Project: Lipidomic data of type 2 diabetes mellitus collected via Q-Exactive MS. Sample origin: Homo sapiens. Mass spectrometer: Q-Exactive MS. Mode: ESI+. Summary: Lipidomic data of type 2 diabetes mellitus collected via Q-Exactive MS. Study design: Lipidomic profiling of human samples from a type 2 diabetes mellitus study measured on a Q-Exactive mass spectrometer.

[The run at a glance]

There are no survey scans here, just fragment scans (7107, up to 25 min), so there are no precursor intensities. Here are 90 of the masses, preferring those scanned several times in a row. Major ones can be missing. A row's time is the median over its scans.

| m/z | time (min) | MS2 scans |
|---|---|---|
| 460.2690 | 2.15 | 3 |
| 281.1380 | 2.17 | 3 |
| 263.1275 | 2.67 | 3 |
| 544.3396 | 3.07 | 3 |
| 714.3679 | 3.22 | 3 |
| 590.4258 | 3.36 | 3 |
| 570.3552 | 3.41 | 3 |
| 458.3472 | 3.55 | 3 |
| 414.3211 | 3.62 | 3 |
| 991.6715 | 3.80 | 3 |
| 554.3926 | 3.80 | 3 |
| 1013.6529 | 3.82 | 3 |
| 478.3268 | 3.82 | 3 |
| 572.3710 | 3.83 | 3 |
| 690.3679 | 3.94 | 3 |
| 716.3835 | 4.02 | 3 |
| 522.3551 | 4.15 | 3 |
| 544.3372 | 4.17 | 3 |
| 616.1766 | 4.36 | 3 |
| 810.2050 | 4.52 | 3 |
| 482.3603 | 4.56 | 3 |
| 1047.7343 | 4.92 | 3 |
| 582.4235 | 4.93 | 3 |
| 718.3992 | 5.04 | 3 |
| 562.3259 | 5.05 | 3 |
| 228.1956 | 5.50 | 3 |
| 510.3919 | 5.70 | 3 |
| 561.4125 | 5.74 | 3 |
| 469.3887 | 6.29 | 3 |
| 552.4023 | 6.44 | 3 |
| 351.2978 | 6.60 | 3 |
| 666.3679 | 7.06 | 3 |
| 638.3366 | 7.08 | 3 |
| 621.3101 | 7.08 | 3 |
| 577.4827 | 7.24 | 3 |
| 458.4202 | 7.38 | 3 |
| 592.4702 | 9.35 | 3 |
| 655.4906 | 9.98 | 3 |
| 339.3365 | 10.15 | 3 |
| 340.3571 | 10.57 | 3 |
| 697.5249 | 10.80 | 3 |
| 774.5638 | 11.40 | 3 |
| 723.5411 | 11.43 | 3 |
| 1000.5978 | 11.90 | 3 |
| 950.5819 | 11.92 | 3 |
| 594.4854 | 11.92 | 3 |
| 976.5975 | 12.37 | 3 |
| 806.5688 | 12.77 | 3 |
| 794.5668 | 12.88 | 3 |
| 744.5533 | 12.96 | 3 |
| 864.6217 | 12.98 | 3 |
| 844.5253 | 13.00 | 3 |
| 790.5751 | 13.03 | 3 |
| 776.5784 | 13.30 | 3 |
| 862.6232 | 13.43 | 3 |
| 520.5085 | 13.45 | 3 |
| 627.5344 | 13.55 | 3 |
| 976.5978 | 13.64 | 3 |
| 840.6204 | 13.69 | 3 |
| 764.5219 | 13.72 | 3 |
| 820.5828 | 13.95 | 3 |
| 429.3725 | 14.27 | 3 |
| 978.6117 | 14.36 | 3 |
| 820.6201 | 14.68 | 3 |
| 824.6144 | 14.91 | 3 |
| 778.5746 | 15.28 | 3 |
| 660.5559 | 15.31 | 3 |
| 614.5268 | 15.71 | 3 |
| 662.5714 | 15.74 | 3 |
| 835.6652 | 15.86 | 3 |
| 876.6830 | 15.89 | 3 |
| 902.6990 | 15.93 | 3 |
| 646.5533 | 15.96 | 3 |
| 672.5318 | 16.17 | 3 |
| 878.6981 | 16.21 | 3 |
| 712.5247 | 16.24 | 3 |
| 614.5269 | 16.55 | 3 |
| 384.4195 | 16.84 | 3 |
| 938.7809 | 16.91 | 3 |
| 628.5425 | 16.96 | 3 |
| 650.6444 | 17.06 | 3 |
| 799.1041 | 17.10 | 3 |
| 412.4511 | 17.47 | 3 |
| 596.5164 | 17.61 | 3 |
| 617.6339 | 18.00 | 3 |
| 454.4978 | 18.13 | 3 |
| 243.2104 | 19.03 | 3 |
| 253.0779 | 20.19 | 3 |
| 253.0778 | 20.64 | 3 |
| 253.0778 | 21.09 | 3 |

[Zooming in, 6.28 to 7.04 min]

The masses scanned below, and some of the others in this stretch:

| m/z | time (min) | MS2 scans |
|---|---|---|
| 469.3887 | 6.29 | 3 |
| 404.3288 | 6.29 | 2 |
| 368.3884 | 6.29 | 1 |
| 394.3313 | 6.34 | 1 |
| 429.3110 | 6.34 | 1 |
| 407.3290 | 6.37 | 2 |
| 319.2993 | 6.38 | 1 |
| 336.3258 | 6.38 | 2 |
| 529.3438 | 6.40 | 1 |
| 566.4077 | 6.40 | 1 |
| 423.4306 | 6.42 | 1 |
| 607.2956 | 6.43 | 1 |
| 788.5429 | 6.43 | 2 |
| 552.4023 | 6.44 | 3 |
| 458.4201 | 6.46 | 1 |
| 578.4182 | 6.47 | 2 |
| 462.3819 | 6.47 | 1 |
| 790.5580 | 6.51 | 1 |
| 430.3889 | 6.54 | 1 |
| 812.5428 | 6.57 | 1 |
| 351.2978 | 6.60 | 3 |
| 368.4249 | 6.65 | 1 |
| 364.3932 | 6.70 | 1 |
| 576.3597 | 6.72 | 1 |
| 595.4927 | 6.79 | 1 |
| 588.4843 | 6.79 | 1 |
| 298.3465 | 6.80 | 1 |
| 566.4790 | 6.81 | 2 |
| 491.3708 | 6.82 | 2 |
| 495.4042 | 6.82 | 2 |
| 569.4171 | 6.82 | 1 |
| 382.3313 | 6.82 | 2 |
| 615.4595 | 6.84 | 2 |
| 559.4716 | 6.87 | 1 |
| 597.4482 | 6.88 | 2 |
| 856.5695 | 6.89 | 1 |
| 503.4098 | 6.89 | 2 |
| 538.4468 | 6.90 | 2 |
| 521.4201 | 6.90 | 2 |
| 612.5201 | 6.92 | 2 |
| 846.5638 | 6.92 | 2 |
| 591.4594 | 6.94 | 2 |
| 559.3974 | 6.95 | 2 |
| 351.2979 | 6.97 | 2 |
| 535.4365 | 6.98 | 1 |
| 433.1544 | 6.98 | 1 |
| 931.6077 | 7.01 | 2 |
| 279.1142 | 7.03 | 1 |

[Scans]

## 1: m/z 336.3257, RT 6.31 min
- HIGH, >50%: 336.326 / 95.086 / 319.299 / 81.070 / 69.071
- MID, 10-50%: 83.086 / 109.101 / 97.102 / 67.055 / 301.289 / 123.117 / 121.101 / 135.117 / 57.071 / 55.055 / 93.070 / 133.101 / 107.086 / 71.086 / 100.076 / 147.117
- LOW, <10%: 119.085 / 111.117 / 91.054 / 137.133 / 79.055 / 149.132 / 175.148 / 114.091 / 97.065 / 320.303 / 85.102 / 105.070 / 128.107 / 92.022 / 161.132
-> Precursor loses NH3 to 319.299, H2O + NH3 to 301.289. Tentatively the lipid FA 22:2 amide (C22H41NO, [M+H]+). Confidence 0.92.

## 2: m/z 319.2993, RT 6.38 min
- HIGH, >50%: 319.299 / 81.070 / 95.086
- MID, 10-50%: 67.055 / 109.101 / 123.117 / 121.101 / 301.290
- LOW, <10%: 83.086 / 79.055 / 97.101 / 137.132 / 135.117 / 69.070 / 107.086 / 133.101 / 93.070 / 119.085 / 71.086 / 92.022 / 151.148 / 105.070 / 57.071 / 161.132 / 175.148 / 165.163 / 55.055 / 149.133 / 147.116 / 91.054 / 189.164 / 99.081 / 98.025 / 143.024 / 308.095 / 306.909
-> Appears at about the same time as scan 1, and together they fit one molecule, C22H41NO, as [M+H]+ there and [M+H-NH3]+ here. That would make the ion C22H39O+.

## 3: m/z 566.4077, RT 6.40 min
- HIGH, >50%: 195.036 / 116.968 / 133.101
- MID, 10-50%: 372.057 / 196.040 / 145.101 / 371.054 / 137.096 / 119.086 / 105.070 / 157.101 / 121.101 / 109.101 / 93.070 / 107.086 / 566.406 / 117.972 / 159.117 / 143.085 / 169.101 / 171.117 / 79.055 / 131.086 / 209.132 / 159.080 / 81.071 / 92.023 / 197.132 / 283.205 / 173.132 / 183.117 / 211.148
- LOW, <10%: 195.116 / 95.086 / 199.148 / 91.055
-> Fragments with one fitting formula: 133.101 C10H13+, 121.101 C9H13+, 119.086 C9H11+, 109.101 C8H13+, 105.070 C8H9+.

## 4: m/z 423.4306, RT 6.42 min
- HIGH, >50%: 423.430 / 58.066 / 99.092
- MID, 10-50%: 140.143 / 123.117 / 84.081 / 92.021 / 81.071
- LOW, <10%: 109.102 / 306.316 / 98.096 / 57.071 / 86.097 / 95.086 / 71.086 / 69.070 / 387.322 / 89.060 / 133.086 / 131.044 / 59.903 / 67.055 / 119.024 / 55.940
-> Ion C27H55N2O+, likely [M+H]+ of C27H54N2O; structure open. Confidence 0.94.
Ranked candidates for C27H54N2O [M+H]+:
  N-(2,2,6,6-tetramethylpiperidin-4-yl)octadecanamide, CCCCCCCCCCCCCCCCCC(=O)NC1CC(C)(C)NC(C)(C)C1, p=0.39
  other, p=0.61

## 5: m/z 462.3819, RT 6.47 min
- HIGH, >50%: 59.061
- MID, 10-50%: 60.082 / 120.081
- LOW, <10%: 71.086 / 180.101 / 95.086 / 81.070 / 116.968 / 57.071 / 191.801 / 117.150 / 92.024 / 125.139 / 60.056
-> Fragments with one fitting formula: 120.081 C8H10N+, 95.086 C7H11+, 81.070 C6H9+, 71.086 C5H11+.

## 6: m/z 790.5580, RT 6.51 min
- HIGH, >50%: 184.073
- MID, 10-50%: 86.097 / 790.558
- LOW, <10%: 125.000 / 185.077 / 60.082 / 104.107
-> Fragment formulas: 184.073 C5H15NO4P+, 125.000 C2H6O4P+, 86.097 C5H12N+, 60.082 C3H10N+. Tentatively the lipid PC 34:2;O2 (C42H80NO10P, [M+H]+). Confidence 0.63.

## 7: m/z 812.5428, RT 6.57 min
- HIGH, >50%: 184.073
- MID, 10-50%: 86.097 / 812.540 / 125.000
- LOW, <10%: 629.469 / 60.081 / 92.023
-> Comes out with scan 6, and the two masses fit one molecule, C42H80NO10P, as [M+H]+ there and [M+Na]+ here. From this scan alone: Fragment formulas: 629.469 C39H66O4P+, 184.073 C5H15NO4P+, 125.000 C2H6O4P+, 86.097 C5H12N+. Ion C44H79NO10P+, likely [M+H]+ of C44H78NO10P; structure open. Confidence 0.71. Class: Glycerophospholipids.

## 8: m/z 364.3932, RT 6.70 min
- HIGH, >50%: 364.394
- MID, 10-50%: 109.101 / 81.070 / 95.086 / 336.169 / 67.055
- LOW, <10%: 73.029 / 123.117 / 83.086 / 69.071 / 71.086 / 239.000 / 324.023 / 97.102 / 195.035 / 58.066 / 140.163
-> Ion formula probably C25H50N+. This ion alone may not settle the call. Confidence 0.53.

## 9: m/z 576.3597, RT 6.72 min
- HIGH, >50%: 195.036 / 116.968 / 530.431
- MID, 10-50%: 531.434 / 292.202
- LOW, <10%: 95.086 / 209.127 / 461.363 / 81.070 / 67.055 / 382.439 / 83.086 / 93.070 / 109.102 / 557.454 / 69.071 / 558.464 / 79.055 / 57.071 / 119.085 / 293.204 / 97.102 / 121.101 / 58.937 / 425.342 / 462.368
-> Fragments with one fitting formula: 95.086 C7H11+, 83.086 C6H11+, 81.070 C6H9+, 67.055 C5H7+.

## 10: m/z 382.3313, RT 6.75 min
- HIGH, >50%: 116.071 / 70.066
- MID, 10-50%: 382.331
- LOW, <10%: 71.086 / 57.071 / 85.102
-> Ion C23H44NO3+, likely [M+H]+ of C23H43NO3; structure open. Confidence 0.94. Class: Carboxylic acids and derivatives.
Ranked candidates for C23H43NO3 [M+H]+:
  N-Stearoyl proline, CCCCCCCCCCCCCCCCCC(=O)N1CCCC1C(=O)O, p=0.43
  other, p=0.57

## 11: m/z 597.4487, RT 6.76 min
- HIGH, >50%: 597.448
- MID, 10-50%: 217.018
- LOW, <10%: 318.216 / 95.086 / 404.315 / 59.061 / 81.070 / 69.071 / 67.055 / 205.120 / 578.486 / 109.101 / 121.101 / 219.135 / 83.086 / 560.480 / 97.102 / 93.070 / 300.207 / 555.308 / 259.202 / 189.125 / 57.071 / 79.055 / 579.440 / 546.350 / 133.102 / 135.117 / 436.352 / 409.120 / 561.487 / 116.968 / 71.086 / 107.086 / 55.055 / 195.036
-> Precursor loses H2O to 579.440. Composition C36H62NaO5+; not identified further. This ion alone may not settle the call. Confidence 0.91.

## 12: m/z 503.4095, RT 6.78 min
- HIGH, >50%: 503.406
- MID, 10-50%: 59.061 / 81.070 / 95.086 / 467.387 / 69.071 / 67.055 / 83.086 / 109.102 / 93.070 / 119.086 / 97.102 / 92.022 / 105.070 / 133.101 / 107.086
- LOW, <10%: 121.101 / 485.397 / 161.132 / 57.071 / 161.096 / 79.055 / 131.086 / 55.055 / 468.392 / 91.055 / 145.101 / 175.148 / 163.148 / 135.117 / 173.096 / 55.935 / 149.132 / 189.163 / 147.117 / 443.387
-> Fragments with one fitting formula: 95.086 C7H11+, 81.070 C6H9+, 69.071 C5H9+, 67.055 C5H7+, 59.061 C2H7N2+.

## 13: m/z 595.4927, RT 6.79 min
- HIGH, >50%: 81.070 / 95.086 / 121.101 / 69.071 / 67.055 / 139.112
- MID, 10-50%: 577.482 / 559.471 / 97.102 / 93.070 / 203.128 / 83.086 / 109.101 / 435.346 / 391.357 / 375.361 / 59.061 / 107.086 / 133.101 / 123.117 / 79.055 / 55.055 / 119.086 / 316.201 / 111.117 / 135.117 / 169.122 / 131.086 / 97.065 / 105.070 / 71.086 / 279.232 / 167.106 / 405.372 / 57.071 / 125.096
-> Ion formula probably C36H67O6+. Confidence 0.88.

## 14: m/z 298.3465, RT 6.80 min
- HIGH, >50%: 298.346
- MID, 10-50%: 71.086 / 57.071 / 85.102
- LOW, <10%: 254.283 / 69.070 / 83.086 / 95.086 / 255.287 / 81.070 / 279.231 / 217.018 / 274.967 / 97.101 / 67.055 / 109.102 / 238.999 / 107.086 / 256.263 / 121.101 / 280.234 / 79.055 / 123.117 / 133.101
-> Composition C20H44N+; not identified further. Confidence 0.96.

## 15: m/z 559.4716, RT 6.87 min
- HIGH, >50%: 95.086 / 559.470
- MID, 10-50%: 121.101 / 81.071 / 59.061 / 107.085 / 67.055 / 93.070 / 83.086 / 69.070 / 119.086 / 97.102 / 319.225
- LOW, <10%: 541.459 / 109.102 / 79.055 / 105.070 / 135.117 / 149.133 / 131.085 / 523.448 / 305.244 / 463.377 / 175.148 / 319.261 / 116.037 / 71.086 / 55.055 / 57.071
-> Ion formula probably C36H63O4+. This ion alone may not settle the call. Confidence 0.79.

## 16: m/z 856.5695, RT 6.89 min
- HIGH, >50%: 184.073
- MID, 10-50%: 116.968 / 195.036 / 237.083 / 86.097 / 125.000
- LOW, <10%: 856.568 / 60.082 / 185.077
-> Assigned ions: 184.073 C5H15NO4P+, 86.097 C5H12N+. Ion formula probably C46H83NO11P+. Confidence 0.78. Class: Glycerophospholipids.
Ranked candidates for C46H82NO11P [M+H]+:
  CCCCCCCCC=CCCCCCCCC(=O)OCC(COP(=O)([O-])OCC[N+](C)(C)C)OC(=O)CCCC=CCC1C2CC(OO2)C1C=CC(O)CCCCC, p=0.10
  CCC=CCC(O)C=CC1C2CC(OO2)C1CC=CCCCC(=O)OC(COC(=O)CCCCCCCCCCCCCCCCC)COP(=O)([O-])OCC[N+](C)(C)C, p=0.04
  other, p=0.86

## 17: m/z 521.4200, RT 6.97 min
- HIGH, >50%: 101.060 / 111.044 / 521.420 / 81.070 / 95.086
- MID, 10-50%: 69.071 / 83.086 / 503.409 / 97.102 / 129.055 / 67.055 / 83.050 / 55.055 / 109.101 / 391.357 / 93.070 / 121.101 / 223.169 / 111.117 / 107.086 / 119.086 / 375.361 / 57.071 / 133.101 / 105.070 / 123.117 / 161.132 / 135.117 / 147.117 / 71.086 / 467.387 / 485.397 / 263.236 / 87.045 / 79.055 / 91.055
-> Ion formula probably C32H57O5+. This ion alone may not settle the call. Confidence 0.66.

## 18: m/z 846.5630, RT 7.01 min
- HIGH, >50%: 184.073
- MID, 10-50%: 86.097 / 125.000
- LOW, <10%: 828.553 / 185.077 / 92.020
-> Fragment formulas: 184.073 C5H15NO4P+, 86.097 C5H12N+. Tentatively the lipid PC 40:7;O2 (C48H82NO10P, [M+H-H2O]+). Confidence 0.66.

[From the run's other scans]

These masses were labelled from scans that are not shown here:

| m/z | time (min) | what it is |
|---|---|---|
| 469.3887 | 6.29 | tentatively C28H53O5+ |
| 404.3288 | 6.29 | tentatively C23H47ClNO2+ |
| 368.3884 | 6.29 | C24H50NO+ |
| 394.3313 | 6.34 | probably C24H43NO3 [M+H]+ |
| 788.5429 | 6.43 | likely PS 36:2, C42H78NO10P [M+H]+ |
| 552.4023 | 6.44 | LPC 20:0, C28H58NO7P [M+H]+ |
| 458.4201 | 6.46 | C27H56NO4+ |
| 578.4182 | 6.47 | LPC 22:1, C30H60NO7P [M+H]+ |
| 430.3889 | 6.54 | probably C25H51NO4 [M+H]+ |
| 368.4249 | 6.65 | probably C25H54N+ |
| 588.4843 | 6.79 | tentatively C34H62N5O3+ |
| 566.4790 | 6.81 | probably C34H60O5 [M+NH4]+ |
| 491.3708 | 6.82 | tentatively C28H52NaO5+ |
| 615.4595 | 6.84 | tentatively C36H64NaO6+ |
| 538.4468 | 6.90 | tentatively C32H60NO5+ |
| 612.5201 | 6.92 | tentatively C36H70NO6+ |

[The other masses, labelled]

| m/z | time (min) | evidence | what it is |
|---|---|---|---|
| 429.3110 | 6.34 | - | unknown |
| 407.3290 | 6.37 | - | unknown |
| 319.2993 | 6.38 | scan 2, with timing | probably [M+H-NH3]+ of the molecule that gives 336.3258 (tentatively FA 22:2 amide), usually a lab contaminant |
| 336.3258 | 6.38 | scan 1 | tentatively FA 22:2 amide, C22H41NO [M+H]+, usually a lab contaminant |
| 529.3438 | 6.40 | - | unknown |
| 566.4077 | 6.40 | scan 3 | unknown |
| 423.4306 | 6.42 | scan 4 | probably C27H54N2O [M+H]+ |
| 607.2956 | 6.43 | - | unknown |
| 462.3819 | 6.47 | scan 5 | unknown |
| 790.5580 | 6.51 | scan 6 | tentatively PC 34:2;O2, C42H80NO10P [M+H]+ |
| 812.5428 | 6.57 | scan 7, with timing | probably C44H78NO10P [M+H]+, though it may just be [M+Na]+ of the molecule that gives 790.5580 (tentatively PC 34:2;O2) |
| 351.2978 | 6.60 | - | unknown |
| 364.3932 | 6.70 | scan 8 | tentatively C25H50N+ |
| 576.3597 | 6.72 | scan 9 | unknown |
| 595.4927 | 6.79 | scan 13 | tentatively C36H67O6+ |
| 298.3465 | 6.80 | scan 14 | C20H44N+ |
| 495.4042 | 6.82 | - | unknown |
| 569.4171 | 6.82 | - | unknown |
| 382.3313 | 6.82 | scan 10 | probably C23H43NO3 [M+H]+ |
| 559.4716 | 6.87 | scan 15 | tentatively C36H63O4+ |
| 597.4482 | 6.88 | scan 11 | probably C36H62NaO5+ |
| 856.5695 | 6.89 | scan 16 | tentatively C46H83NO11P+ |
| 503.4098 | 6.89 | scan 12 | unknown |
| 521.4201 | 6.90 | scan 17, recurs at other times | tentatively C32H57O5+ (perhaps background, or a peak's tail) |
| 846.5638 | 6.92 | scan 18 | tentatively PC 40:7;O2, C48H82NO10P [M+H-H2O]+ |
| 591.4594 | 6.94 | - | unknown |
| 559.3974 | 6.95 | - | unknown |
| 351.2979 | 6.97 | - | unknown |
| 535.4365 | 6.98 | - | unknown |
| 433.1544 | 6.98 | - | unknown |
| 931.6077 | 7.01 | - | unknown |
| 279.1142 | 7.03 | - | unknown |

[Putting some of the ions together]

- At 6.38 min, 2 masses probably come from one molecule, tentatively FA 22:2 amide (C22H41NO), usually a lab contaminant: 336.3258 [M+H]+ and 319.2993 [M+H-NH3]+.